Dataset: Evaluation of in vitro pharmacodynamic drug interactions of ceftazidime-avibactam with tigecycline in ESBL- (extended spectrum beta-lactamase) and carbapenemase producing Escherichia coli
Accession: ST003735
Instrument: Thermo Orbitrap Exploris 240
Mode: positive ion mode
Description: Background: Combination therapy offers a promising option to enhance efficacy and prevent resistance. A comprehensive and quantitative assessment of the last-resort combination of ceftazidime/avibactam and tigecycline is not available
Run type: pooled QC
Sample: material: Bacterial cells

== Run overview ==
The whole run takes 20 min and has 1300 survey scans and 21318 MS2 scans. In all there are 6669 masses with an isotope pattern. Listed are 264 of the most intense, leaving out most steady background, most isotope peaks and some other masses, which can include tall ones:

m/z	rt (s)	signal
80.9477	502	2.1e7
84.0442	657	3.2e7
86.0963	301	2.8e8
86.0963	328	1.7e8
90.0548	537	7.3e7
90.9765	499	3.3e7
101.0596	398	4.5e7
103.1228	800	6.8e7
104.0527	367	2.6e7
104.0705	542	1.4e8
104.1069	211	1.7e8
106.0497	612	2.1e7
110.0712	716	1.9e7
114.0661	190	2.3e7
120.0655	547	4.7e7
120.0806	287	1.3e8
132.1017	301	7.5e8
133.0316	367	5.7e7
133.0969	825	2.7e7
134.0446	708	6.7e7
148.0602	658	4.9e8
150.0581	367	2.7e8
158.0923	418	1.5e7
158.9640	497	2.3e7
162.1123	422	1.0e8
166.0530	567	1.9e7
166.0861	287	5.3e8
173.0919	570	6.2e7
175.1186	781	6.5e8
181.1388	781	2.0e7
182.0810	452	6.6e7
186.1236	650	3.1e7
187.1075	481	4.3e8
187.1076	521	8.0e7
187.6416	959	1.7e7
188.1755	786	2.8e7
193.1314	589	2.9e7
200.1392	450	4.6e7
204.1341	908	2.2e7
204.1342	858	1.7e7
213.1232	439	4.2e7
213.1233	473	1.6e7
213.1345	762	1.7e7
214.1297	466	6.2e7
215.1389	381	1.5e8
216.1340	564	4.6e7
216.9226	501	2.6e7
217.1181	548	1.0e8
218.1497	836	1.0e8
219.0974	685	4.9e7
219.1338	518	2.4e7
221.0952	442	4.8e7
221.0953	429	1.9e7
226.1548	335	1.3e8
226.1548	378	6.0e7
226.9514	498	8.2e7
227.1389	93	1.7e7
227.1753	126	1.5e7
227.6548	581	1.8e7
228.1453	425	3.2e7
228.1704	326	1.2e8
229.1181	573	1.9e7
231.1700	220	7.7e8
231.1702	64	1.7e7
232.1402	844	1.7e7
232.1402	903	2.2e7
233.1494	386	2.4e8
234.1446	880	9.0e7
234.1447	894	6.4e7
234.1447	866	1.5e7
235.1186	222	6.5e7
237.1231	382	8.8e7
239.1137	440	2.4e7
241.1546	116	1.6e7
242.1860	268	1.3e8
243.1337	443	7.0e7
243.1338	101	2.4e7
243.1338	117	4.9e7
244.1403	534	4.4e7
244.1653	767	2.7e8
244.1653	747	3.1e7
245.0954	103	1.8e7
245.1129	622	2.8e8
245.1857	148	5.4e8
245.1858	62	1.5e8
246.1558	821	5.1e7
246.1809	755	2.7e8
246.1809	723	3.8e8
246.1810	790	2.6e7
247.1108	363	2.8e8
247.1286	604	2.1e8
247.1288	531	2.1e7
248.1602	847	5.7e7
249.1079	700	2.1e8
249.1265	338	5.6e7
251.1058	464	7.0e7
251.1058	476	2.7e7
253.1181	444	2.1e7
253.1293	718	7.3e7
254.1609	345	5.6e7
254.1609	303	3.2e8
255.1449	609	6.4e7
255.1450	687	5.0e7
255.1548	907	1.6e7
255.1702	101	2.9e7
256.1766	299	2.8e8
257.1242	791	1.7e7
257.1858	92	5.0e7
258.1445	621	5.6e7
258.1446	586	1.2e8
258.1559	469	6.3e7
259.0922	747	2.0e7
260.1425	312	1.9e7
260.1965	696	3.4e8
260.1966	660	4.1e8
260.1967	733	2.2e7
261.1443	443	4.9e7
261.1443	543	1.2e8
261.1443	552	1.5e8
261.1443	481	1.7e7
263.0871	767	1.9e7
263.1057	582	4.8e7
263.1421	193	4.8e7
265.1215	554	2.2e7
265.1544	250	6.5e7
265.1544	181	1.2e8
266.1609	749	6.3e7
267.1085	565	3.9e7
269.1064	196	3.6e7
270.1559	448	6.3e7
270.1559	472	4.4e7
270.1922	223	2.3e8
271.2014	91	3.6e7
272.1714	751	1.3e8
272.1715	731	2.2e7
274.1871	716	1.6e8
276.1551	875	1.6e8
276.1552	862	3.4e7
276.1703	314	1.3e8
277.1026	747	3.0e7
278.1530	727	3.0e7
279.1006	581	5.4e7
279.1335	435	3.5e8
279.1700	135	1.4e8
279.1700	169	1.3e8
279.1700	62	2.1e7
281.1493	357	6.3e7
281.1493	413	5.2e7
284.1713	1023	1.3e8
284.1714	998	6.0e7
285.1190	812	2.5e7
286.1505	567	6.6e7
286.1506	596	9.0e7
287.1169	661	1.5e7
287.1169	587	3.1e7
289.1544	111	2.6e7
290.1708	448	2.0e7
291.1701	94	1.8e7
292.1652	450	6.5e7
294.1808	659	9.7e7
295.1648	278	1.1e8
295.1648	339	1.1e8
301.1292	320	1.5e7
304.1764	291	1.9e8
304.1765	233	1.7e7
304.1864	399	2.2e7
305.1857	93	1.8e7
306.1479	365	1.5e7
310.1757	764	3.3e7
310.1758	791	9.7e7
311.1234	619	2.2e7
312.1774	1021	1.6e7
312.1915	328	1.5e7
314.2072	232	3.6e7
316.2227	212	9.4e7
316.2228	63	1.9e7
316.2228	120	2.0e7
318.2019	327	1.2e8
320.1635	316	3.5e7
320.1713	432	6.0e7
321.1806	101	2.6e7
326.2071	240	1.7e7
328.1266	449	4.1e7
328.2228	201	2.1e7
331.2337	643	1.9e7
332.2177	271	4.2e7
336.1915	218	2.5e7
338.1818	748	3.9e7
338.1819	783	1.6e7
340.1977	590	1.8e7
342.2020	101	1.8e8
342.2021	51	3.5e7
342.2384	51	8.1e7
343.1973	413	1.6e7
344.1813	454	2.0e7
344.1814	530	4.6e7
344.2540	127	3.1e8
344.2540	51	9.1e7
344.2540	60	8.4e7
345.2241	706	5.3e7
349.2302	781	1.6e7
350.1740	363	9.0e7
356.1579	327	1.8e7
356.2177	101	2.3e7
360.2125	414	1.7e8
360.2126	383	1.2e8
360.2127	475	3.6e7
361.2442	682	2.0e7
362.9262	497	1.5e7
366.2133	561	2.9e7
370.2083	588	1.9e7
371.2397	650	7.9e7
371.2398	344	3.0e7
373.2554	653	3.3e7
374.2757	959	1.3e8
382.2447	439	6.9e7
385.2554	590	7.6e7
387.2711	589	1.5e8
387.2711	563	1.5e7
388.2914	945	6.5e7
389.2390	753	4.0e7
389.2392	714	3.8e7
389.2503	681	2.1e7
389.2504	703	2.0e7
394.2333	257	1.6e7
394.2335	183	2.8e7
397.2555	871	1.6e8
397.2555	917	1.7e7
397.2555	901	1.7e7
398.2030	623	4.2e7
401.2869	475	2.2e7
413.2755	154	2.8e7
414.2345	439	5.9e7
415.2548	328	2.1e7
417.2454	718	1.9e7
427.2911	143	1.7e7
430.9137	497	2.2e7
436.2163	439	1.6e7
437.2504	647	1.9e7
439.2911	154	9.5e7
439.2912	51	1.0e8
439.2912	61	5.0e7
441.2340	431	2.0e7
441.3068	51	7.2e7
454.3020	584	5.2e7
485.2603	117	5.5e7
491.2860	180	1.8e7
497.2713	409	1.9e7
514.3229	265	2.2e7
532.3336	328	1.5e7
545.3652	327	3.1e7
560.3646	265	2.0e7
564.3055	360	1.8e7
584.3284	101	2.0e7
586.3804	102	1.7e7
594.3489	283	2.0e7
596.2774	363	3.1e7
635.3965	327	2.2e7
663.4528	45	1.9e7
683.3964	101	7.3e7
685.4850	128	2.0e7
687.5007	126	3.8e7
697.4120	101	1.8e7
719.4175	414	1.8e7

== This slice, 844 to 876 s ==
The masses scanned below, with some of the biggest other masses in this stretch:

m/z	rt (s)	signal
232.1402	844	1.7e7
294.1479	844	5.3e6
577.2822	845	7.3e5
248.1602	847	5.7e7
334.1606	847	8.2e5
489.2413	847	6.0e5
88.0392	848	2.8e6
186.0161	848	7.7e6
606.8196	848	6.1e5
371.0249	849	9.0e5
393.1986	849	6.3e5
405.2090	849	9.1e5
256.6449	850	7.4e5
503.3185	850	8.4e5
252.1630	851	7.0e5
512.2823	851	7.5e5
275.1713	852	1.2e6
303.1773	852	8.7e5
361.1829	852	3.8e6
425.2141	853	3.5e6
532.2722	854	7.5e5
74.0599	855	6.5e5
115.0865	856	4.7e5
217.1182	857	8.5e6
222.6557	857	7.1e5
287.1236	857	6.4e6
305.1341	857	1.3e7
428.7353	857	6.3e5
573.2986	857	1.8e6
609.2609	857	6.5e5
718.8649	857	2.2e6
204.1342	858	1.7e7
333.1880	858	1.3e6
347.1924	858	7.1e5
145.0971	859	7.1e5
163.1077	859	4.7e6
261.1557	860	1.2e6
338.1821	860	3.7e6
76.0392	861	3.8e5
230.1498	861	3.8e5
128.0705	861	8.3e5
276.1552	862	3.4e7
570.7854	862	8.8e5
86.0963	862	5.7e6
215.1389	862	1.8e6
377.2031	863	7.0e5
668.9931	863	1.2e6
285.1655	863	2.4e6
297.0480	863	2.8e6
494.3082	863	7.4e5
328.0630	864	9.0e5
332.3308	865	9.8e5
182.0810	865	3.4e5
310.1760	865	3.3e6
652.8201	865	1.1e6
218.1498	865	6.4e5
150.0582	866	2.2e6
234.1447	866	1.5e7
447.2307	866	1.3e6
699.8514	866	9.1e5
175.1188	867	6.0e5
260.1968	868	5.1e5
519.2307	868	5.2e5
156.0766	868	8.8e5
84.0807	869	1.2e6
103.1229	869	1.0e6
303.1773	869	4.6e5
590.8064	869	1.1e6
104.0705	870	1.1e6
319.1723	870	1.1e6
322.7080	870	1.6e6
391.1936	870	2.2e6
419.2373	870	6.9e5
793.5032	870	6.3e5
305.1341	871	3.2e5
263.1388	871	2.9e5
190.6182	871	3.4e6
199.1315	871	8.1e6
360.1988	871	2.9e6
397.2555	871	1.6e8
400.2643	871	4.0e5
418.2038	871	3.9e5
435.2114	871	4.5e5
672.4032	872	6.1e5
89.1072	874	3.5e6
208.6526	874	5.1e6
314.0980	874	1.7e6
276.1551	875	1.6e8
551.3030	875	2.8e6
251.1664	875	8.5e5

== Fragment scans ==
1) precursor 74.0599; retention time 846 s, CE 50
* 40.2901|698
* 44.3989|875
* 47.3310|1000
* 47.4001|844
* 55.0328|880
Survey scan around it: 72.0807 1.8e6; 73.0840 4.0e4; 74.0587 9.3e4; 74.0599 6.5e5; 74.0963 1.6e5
Ion formula C3H8NO+; adduct and structure open. A better scan would help confirm this. Some main peaks are unassigned, so the spectrum may be mixed.

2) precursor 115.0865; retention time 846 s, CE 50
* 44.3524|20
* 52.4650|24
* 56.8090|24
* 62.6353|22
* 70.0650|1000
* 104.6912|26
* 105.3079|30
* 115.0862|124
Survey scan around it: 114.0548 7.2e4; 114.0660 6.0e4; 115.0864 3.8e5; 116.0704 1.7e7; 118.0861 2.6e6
Ion formula C5H11N2O+; adduct and structure open. Estimated probability 0.98. Likely class: Carboxylic acids and derivatives. A better scan would help confirm this.
Fragment ions: 115.0862 = C5H11N2O+ (precursor); 70.0650 = C4H8N+ loss of CH3NO

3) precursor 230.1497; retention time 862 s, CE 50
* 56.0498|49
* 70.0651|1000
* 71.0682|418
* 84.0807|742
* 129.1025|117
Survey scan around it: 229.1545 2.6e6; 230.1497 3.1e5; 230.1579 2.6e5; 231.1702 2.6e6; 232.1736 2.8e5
Ion C10H20N3O3+, likely [M+H]+ of C10H19N3O3; structure open. Estimated probability 0.87. Likely class: Carboxylic acids and derivatives.
Fragment ions: 129.1025 = C6H13N2O+; 84.0807 = C5H10N+; 70.0651 = C4H8N+; 56.0498 = C3H6N+

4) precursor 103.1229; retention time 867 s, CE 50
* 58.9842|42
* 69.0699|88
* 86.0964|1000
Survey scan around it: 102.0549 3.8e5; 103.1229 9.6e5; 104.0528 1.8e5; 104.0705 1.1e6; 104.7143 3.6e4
Ion C5H15N2+, likely [M+H]+ of C5H14N2; structure open. Estimated probability 0.97. Likely class: Organonitrogen compounds.
Fragment ions: 86.0964 = C5H12N+ loss of NH3
Candidates for C5H14N2 [M+H]+, with the chance of each: Cadaverine, NCCCCCN 37%; Dimethylaminopropylamine, CN(C)CCCN 9%; N-Isopropylethylenediamine, CC(C)NCCN 6%; not listed 48%

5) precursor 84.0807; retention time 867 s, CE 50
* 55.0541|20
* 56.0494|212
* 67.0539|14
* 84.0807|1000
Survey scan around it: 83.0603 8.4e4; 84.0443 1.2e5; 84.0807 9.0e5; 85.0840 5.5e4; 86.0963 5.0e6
Ion formula C5H10N+; adduct and structure open. May be an in-source fragment. Estimated probability 1.00.
Fragment ions: 84.0807 = C5H10N+ (precursor); 67.0539 = C5H7+ loss of NH3; 56.0494 = C3H6N+ loss of C2H4; 55.0541 = C4H7+ loss of CH3N

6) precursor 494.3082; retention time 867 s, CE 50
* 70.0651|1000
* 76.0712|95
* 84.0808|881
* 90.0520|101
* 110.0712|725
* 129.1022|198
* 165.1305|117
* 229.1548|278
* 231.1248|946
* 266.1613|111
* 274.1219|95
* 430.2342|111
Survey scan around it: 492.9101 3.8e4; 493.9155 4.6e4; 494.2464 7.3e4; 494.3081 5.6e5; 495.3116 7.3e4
Ion C23H40N7O5+, likely [M+H]+ of C23H39N7O5; structure open. Estimated probability 0.99.
Fragment ions: 266.1613 = C12H20N5O2+; 231.1248 = C12H15N4O+; 229.1548 = C11H21N2O3+; 129.1022 = C6H13N2O+; 110.0712 = C5H8N3+; 84.0808 = C5H10N+; 70.0651 = C4H8N+
Candidates for C23H39N7O5 [M+H]+, with the chance of each: CCC(C)C(NC(=O)C1CCCN1C(=O)C(Cc1cnc[nH]1)NC(=O)C(N)CCCCN)C(=O)O (in silico) 6%; CC(C)CC(NC(=O)C1CCCN1C(=O)C(Cc1cnc[nH]1)NC(=O)C(N)CCCCN)C(=O)O (in silico) 6%; not listed 88%

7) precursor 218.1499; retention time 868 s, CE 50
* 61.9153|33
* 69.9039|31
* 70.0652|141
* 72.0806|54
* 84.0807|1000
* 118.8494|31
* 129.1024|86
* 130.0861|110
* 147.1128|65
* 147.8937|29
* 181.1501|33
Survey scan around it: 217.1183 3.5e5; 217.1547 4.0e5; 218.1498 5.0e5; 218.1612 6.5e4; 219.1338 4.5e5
Ion formula C9H20N3O3+; adduct and structure open. Estimated probability 1.00.
Fragment ions: 147.1128 = C6H15N2O2+ loss of C3H5NO; 130.0861 = C6H12NO2+ loss of C3H8N2O; 129.1024 = C6H13N2O+ loss of C3H7NO2; 84.0807 = C5H10N+; 72.0806 = C4H10N+; 70.0652 = C4H8N+

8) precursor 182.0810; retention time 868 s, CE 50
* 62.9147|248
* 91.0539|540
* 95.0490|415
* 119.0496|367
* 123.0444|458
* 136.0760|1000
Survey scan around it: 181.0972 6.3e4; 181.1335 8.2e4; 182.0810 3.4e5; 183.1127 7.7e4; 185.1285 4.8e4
Level 2: Tyrosine | C9H11NO3 | [M+H]+ | NC(Cc1ccc(O)cc1)C(=O)O Isomers are not excluded. Compound class: Organic acids and derivatives > Carboxylic acids and derivatives.
Fragment ions: 136.0760 = C8H10NO+ tyrosine immonium; 123.0444 = C7H7O2+ loss of C2H5NO; 119.0496 = C8H7O+ loss of CH5NO2; 95.0490 = C6H7O+ (piece *c1ccc(O)cc1); 91.0539 = C7H7+ benzyl/tropylium

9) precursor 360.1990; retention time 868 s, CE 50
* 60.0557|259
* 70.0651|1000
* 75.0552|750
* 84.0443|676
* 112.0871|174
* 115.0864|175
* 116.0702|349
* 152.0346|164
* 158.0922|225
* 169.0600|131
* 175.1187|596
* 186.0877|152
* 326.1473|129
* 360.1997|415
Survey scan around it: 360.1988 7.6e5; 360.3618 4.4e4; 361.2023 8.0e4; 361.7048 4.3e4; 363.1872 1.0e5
Ion C13H26N7O5+, likely [M+H]+ of C13H25N7O5; structure open. Estimated probability 0.99. Likely class: Polypeptides.
Fragment ions: 360.1997 = C13H26N7O5+ (precursor); 186.0877 = C7H12N3O3+; 175.1187 = C6H15N4O2+; 169.0600 = C7H9N2O3+; 158.0922 = C6H12N3O2+; 152.0346 = C7H6NO3+; 116.0702 = C5H10NO2+; 115.0864 = C5H11N2O+; 112.0871 = C5H10N3+; 84.0443 = C4H6NO+; 75.0552 = C2H7N2O+; 70.0651 = C4H8N+
Candidates for C13H25N7O5 [M+H]+, with the chance of each: Gly-Gln-Arg, NCC(=O)NC(CCC(N)=O)C(=O)NC(CCCN=C(N)N)C(=O)O 46%; not listed 54%

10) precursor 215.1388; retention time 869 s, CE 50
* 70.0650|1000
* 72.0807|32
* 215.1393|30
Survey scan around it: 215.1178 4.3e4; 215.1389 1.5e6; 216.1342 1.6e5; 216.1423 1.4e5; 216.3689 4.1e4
Ion formula C10H19N2O3+; adduct and structure open. Estimated probability 1.00. Likely class: Carboxylic acids and derivatives. May be an in-source fragment.
Fragment ions: 215.1393 = C10H19N2O3+ (precursor); 70.0650 = C4H8N+

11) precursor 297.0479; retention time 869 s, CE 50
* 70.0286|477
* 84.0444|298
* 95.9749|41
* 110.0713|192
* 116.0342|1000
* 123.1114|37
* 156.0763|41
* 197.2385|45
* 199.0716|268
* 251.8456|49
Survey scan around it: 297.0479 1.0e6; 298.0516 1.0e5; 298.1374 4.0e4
Ion formula probably C8H14N2O8P+. Estimated probability 0.59.
Fragment ions: 199.0716 = C8H11N2O4+ loss of H3PO4; 116.0342 = C4H6NO3+; 84.0444 = C4H6NO+; 70.0286 = C3H4NO+
Candidates for C8H13N2O8P [M+H]+, with the chance of each: O=C1CCC(C(=O)NC(COP(=O)(O)O)C(=O)O)N1 (in silico) 16%; not listed 84%

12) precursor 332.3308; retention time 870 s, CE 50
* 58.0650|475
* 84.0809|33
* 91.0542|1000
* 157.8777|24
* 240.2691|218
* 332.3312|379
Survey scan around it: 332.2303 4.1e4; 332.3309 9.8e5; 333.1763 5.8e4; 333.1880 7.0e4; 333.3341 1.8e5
Ion formula C23H42N+; adduct and structure open. Estimated probability 1.00. Likely class: Benzene and substituted derivatives.
Fragment ions: 332.3312 = C23H42N+ (precursor); 240.2691 = C16H34N+ loss of C7H8; 91.0542 = C7H7+; 58.0650 = C3H8N+

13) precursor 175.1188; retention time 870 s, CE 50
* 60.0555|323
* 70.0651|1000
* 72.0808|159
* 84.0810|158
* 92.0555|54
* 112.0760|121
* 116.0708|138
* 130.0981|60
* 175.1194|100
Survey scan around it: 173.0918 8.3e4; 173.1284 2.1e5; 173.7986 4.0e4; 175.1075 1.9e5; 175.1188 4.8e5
[M+H]+, C6H14N4O2, OC(=O)C(N)CCCNC(=N)N, Arginine [level 2].
Fragment ions: 175.1194 = C6H15N4O2+ (precursor); 130.0981 = C5H12N3O+ loss of CH3NO; 116.0708 = C5H10NO2+ (piece *CCCC(N)C(=O)O); 72.0808 = C4H10N+; 70.0651 = C4H8N+

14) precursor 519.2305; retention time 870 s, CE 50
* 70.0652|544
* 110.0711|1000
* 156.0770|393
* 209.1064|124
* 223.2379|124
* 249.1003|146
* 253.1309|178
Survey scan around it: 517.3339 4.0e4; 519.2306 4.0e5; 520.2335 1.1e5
Ion formula C22H31N8O7+; adduct and structure open. Estimated probability 1.00.
Fragment ions: 253.1309 = C13H19NO4+•; 209.1064 = C14H13N2+; 156.0770 = C6H10N3O2+; 110.0711 = C5H8N3+; 70.0652 = C4H8N+

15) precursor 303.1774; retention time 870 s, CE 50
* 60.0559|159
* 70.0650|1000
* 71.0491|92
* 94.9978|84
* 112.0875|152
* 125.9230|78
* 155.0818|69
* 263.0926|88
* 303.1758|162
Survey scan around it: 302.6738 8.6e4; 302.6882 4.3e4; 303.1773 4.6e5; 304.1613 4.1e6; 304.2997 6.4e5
Ion formula C11H23N6O4+; adduct and structure open. Estimated probability 0.99.
Fragment ions: 303.1758 = C11H23N6O4+ (precursor); 155.0818 = C7H11N2O2+; 112.0875 = C5H10N3+; 71.0491 = C4H7O+; 70.0650 = C4H8N+

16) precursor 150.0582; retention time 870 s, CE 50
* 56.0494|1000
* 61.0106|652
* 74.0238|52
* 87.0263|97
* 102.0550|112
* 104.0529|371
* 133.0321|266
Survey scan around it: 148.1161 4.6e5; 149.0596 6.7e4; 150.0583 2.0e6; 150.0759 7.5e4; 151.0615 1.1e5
[M+H]+ of Methionine (C5H11NO2S); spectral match. CSCCC(N)C(=O)O.
Fragment ions: 133.0321 = C5H9O2S+ loss of NH3; 104.0529 = C4H10NS+ loss of CH2O2; 102.0550 = C4H8NO2+ loss of CH4S; 87.0263 = C4H7S+ loss of CH5NO2; 74.0238 = C2H4NO2+ loss of C3H8S; 61.0106 = C2H5S+ loss of C3H7NO2; 56.0494 = C3H6N+ loss of C2H6O2S

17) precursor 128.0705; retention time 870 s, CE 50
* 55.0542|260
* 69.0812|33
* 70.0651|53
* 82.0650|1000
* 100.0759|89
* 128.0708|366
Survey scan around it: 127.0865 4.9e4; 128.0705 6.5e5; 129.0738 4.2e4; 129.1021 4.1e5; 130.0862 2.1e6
Ion formula C6H10NO2+; adduct and structure open. Estimated probability 1.00.
Fragment ions: 128.0708 = C6H10NO2+ (precursor); 100.0759 = C5H10NO+ loss of CO; 82.0650 = C5H8N+ loss of CH2O2; 70.0651 = C4H8N+ loss of C2H2O2; 55.0542 = C4H7+ loss of C2H3NO2
Candidates, with the chance of each: O=C(O)C1=NCCCC1 as [M+H]+ 31%; Isoguvacine, O=C(O)C1=CCNCC1 as [M+H]+ 7%; O=C(O)C1CCC(O)CN1 as [M+H-H2O]+ 4%; 4-Methylene-proline, C=C1CNC(C(=O)O)C1 as [M+H]+ 4%; not listed 54%

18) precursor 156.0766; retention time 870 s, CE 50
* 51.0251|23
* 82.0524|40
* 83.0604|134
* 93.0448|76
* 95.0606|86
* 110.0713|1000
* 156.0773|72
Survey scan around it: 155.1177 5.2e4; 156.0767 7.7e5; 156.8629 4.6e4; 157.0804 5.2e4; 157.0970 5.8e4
[M+H]+, C6H9N3O2, NC(Cc1cnc[nH]1)C(=O)O, histidine [level 2]. Compound class: Carboxylic acids and derivatives.
Fragment ions: 156.0773 = C6H10N3O2+ (precursor); 110.0713 = C5H8N3+ histidine immonium; 95.0606 = C5H7N2+ loss of CH3NO2; 93.0448 = C5H5N2+ loss of CH5NO2; 83.0604 = C4H7N2+ (piece *Cc1cnc[nH]1)

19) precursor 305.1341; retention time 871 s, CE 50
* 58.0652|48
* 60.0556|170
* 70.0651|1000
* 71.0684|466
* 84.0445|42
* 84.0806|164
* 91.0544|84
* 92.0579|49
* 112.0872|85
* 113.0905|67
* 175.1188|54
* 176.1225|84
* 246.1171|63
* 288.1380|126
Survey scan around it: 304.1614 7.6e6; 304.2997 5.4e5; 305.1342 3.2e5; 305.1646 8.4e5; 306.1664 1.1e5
Ion formula C12H21N2O7+; adduct and structure open. Another ion of the same compound would help confirm this. Estimated probability 0.97.
Fragment ions: 91.0544 = C7H7+; 84.0806 = C5H10N+; 84.0445 = C4H6NO+; 70.0651 = C4H8N+; 58.0652 = C3H8N+

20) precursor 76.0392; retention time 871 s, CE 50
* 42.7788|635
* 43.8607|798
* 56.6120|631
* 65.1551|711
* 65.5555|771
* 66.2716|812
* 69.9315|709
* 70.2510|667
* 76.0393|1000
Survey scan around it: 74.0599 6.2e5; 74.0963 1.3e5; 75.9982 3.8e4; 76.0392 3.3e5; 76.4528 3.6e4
Ion formula probably C2H6NO2+. A better scan would help confirm this. Some main peaks are unassigned, so the spectrum may be mixed.

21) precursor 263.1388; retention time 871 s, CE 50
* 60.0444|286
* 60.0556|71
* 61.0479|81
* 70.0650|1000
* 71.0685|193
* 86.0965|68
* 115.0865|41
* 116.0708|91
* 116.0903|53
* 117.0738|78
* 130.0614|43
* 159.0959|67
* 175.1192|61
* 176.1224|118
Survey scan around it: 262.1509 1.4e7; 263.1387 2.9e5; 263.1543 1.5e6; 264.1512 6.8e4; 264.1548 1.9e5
Ion C14H19N2O3+, likely [M+H]+ of C14H18N2O3; structure open. A better scan would help confirm this. Estimated probability 0.91. The spectrum may be mixed.
Fragment ions: 116.0708 = C5H10NO2+; 115.0865 = C5H11N2O+; 86.0965 = C5H12N+; 70.0650 = C4H8N+; 60.0444 = C2H6NO+
Candidates for C14H18N2O3 [M+H]+, with the chance of each: Prolylyphenylalanine, O=C(O)C(Cc1ccccc1)NC(=O)C1CCCN1 29%; not listed 71%

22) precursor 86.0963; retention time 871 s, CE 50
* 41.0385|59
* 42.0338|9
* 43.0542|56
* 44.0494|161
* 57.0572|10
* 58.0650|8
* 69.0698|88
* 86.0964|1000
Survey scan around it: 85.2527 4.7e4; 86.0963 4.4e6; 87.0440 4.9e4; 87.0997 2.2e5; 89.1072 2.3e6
Ion formula C5H12N+; adduct and structure open. Estimated probability 1.00.
Fragment ions: 86.0964 = C5H12N+ (precursor); 69.0698 = C5H9+ loss of NH3; 58.0650 = C3H8N+ loss of C2H4; 44.0494 = C2H6N+ loss of C3H6; 43.0542 = C3H7+ loss of C2H5N; 42.0338 = C2H4N+ loss of C3H8; 41.0385 = C3H5+ loss of C2H7N

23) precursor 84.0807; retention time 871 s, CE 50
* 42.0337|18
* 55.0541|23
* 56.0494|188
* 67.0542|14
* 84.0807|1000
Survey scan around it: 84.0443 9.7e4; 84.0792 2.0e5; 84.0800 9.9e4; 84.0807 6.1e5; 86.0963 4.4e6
Ion formula C5H10N+; adduct and structure open. Estimated probability 1.00.
Fragment ions: 84.0807 = C5H10N+ (precursor); 67.0542 = C5H7+ loss of NH3; 56.0494 = C3H6N+ loss of C2H4; 55.0541 = C4H7+ loss of CH3N; 42.0337 = C2H4N+ loss of C3H6

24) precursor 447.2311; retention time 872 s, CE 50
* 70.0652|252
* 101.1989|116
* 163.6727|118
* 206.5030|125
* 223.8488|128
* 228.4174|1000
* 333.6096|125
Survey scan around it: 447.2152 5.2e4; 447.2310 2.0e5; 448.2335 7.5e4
Ion formula probably C16H31N8O7+. A better scan would help confirm this. Some main peaks are unassigned, so the spectrum may be mixed.

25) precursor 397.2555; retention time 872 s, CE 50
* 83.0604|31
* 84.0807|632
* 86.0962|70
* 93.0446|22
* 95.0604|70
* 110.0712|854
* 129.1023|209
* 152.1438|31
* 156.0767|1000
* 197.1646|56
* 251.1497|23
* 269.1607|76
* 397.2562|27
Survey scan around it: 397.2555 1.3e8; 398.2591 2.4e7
[M+H]+ of C18H32N6O4; a weak lead is CC(C)CC(NC(=O)C(Cc1cnc[nH]1)NC(=O)C(N)CCCCN)C(=O)O or something close to it. Estimated probability 0.53. Likely class: Polypeptides.
Fragment ions: 397.2562 = C18H33N6O4+ (precursor); 269.1607 = C12H21N4O3+; 197.1646 = C11H21N2O+; 156.0767 = C6H10N3O2+; 129.1023 = C6H13N2O+; 110.0712 = C5H8N3+; 95.0604 = C5H7N2+; 86.0962 = C5H12N+; 84.0807 = C5H10N+

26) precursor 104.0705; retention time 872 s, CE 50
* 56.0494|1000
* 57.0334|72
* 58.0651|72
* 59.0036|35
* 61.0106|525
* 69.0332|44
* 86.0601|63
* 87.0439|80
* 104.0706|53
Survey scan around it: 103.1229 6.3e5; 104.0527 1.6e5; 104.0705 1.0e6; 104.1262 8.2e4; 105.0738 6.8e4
Ion C4H10NO2+, likely [M+H]+ of C4H9NO2; structure open. Estimated probability 0.86.
Fragment ions: 104.0706 = C4H10NO2+ (precursor); 87.0439 = C4H7O2+ loss of NH3; 86.0601 = C4H8NO+ loss of H2O; 69.0332 = C4H5O+ loss of H2O + NH3; 58.0651 = C3H8N+ loss of CH2O2; 57.0334 = C3H5O+ loss of CH5NO; 56.0494 = C3H6N+ loss of CH4O2
Candidates for C4H9NO2 [M+H]+, with the chance of each: (3-aminooxetan-3-yl)methanol, NC1(CO)COC1 11%; not listed 89%

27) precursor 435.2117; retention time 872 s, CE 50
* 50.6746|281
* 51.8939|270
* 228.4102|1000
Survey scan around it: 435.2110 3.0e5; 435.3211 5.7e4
Comes out with scan 25, and together they fit one molecule, C18H32N6O4, as [M+H]+ there and [M+K]+ here. So this ion is probably C18H32KN6O4+.

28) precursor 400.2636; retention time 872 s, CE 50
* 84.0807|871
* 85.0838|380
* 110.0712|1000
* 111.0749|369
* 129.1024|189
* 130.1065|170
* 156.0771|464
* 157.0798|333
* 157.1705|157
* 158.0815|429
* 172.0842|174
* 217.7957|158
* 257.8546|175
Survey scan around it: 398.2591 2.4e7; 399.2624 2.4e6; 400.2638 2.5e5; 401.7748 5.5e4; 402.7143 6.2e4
Small ions: 158.0815 C7H12NO3+, 156.0771 C6H10N3O2+, 129.1024 C6H13N2O+, 110.0712 C5H8N3+, 84.0807 C5H10N+. Often a marker: 110.0712 (histidine immonium), 84.0807 (lysine or pipecolate immonium); isomers are possible.

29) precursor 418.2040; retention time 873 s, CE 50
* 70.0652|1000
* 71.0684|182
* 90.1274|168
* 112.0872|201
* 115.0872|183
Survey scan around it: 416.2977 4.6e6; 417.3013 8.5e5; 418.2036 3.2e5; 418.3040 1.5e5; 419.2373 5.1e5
Small ions: 112.0872 C5H10N3+, 70.0652 C4H8N+. Often a marker: 70.0652 (proline immonium); isomers are possible. Tentative formulas, best first: C26H29ClN3+ 0.16.

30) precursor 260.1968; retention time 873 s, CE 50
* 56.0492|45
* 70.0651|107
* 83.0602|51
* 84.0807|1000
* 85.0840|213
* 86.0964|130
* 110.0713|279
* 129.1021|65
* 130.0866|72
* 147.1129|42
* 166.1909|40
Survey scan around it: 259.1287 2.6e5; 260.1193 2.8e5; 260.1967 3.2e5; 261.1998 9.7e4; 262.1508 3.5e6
Ion formula C12H26N3O3+; adduct and structure open. Estimated probability 1.00. Likely class: Carboxylic acids and derivatives. May be an in-source fragment.
Fragment ions: 147.1129 = C6H15N2O2+; 130.0866 = C6H12NO2+; 129.1021 = C6H13N2O+; 110.0713 = C5H8N3+; 86.0964 = C5H12N+; 84.0807 = C5H10N+; 83.0602 = C4H7N2+; 70.0651 = C4H8N+; 56.0492 = C3H6N+

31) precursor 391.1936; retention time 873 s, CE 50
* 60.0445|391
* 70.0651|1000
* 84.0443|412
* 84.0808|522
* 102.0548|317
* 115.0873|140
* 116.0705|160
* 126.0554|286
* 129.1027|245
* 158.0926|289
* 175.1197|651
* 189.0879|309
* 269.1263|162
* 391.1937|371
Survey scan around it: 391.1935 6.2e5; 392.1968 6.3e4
Ion C14H27N6O7+, likely [M+H]+ of C14H26N6O7; structure open. Estimated probability 0.97. Likely class: Polypeptides.
Fragment ions: 391.1937 = C14H27N6O7+ (precursor); 189.0879 = C8H9N6+; 175.1197 = C6H15N4O2+; 158.0926 = C6H12N3O2+; 129.1027 = C6H13N2O+; 126.0554 = C6H8NO2+; 116.0705 = C5H10NO2+; 115.0873 = C5H11N2O+; 102.0548 = C4H8NO2+; 84.0808 = C5H10N+; 84.0443 = C4H6NO+; 70.0651 = C4H8N+; 60.0445 = C2H6NO+
Candidates for C14H26N6O7 [M+H]+, with the chance of each: Ser-Glu-Arg, NC(N)=NCCCC(NC(=O)C(CCC(=O)O)NC(=O)C(N)CO)C(=O)O 48%; Glu-Ser-Arg, NC(N)=NCCCC(NC(=O)C(CO)NC(=O)C(N)CCC(=O)O)C(=O)O 4%; not listed 48%

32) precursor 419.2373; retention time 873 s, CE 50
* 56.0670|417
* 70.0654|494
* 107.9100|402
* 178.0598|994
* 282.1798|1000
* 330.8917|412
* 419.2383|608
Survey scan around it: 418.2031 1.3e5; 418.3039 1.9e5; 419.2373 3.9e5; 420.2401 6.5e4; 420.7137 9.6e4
Comes out with scan 25, and the two masses fit one molecule, C18H32N6O4, as [M+H]+ there and [M+Na]+ here. So this ion is probably C18H32N6NaO4+.
Fragment ions: 419.2383 = C18H32N6NaO4+ (precursor); 70.0654 = C4H8N+

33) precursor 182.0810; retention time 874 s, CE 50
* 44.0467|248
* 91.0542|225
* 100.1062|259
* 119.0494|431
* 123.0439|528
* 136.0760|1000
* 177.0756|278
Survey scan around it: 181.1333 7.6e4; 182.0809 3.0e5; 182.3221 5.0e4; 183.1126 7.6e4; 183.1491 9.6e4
[M+H]+ of C9H11NO3, probably Tyrosine, NC(Cc1ccc(O)cc1)C(=O)O. Estimated probability 0.88. Likely class: Carboxylic acids and derivatives.
Fragment ions: 136.0760 = C8H10NO+ tyrosine immonium; 123.0439 = C7H7O2+ loss of C2H5NO; 119.0494 = C8H7O+ loss of CH5NO2; 91.0542 = C7H7+ benzyl/tropylium
Candidates for C9H11NO3 [M+H]+, with the chance of each: Tyrosine, NC(Cc1ccc(O)cc1)C(=O)O 88%; not listed 12%

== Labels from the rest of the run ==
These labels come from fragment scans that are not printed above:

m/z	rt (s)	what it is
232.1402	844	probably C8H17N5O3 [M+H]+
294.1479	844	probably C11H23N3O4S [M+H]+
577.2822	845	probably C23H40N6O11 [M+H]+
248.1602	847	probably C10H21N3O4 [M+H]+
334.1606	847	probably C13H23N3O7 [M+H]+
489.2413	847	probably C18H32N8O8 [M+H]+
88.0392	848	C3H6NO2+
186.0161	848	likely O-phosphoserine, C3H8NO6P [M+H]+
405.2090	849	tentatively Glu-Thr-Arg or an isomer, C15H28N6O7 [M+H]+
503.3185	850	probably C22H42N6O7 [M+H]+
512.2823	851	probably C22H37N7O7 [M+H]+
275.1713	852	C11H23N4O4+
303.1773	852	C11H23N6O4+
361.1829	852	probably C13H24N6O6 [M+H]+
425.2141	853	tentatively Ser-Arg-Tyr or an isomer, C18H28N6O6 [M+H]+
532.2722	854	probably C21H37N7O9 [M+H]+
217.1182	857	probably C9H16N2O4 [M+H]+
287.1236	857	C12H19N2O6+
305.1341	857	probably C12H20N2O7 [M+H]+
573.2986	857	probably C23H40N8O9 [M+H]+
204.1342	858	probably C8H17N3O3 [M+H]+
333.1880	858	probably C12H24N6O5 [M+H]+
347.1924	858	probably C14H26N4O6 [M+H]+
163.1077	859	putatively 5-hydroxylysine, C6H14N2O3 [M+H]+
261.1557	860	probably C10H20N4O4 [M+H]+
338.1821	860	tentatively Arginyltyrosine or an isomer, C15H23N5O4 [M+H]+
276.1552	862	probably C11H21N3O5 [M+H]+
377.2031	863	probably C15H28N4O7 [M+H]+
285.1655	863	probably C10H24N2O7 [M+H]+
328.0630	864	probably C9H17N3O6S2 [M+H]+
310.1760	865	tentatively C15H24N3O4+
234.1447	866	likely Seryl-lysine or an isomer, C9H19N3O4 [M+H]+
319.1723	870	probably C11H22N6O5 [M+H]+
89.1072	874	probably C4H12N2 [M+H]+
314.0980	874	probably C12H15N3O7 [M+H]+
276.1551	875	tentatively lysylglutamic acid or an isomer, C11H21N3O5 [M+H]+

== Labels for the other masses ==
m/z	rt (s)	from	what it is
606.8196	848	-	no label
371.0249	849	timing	probably [2M+H]+ of the molecule that gives 186.0161 (likely O-phosphoserine)
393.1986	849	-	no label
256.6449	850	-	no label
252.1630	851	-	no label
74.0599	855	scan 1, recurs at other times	probably C3H8NO+ (the spectrum may be mixed) (perhaps background, or a peak's tail)
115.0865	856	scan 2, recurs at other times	probably C5H11N2O+ (perhaps background, or a peak's tail)
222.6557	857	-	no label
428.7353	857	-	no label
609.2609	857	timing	probably [2M+H]+ of the molecule that gives 305.1341 (C12H20N2O7)
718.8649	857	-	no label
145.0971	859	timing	probably [M+H-H2O]+ of the molecule that gives 163.1077 (putatively 5-hydroxylysine)
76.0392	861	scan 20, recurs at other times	tentatively C2H6NO2+ (the spectrum may be mixed) (perhaps background, or a peak's tail)
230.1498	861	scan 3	probably C10H19N3O3 [M+H]+
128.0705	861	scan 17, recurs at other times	C6H10NO2+ (perhaps background, or a peak's tail)
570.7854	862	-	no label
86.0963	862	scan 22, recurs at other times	C5H12N+ (perhaps background, or a peak's tail)
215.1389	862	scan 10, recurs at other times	C10H19N2O3+ (perhaps background, or a peak's tail)
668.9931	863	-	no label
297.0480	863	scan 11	tentatively C8H14N2O8P+
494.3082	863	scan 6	probably C23H39N7O5 [M+H]+
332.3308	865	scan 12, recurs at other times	C23H42N+ (perhaps background, or a peak's tail)
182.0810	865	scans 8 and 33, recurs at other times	putatively Tyrosine, C9H11NO3 [M+H]+ (perhaps background, or a peak's tail)
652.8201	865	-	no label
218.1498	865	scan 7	C9H20N3O3+
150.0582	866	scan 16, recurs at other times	putatively Methionine, C5H11NO2S [M+H]+ (perhaps background, or a peak's tail)
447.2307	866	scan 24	tentatively C16H31N8O7+ (the spectrum may be mixed)
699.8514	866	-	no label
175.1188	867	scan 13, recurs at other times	putatively Arginine, C6H14N4O2 [M+H]+ (perhaps background, or a peak's tail)
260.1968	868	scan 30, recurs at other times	C12H26N3O3+ (perhaps background, or a peak's tail)
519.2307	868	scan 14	C22H31N8O7+
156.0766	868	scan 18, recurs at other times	putatively histidine, C6H9N3O2 [M+H]+ (perhaps background, or a peak's tail)
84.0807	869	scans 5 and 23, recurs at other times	C5H10N+ (perhaps background, or a peak's tail)
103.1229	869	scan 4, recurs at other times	probably C5H14N2 [M+H]+ (perhaps background, or a peak's tail)
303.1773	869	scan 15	C11H23N6O4+
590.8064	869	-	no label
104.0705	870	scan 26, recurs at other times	probably C4H9NO2 [M+H]+ (perhaps background, or a peak's tail)
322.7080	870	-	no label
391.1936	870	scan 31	probably C14H26N6O7 [M+H]+
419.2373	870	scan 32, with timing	probably [M+Na]+ of the molecule that gives 397.2555 (C18H32N6O4)
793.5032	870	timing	probably [2M+H]+ of the molecule that gives 397.2555 (C18H32N6O4)
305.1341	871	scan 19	probably C12H21N2O7+
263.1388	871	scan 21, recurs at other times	probably C14H18N2O3 [M+H]+ (the spectrum may be mixed) (perhaps background, or a peak's tail)
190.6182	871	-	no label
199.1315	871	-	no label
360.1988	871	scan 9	probably C13H25N7O5 [M+H]+
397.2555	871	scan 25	tentatively CC(C)CC(NC(=O)C(Cc1cnc[nH]1)NC(=O)C(N)CCCCN)C(=O)O or an isomer, C18H32N6O4 [M+H]+
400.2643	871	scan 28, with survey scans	probably an isotope peak of 397.2555
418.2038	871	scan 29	no label
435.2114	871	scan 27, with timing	probably [M+K]+ of the molecule that gives 397.2555 (C18H32N6O4)
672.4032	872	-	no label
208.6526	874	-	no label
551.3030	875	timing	probably [2M+H]+ of the molecule that gives 276.1551 (tentatively lysylglutamic acid or an isomer)
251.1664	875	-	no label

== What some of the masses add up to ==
- At 848 s, 2 masses probably come from one molecule, likely O-phosphoserine (C3H8NO6P): 186.0161 [M+H]+ and 371.0249 [2M+H]+.
- At 857 s, 2 masses probably come from one molecule, C12H20N2O7: 305.1341 [M+H]+ and 609.2609 [2M+H]+.
- At 859 s, 2 masses probably come from one molecule, putatively 5-hydroxylysine (C6H14N2O3): 163.1077 [M+H]+ and 145.0971 [M+H-H2O]+.
- At 871 s, 4 masses probably come from one molecule, tentatively CC(C)CC(NC(=O)C(Cc1cnc[nH]1)NC(=O)C(N)CCCCN)C(=O)O or an isomer (C18H32N6O4): 397.2555 [M+H]+, 419.2373 [M+Na]+, 435.2114 [M+K]+ and 793.5032 [2M+H]+.
- At 875 s, 2 masses probably come from one molecule, tentatively lysylglutamic acid or an isomer (C11H21N3O5): 276.1551 [M+H]+ and 551.3030 [2M+H]+.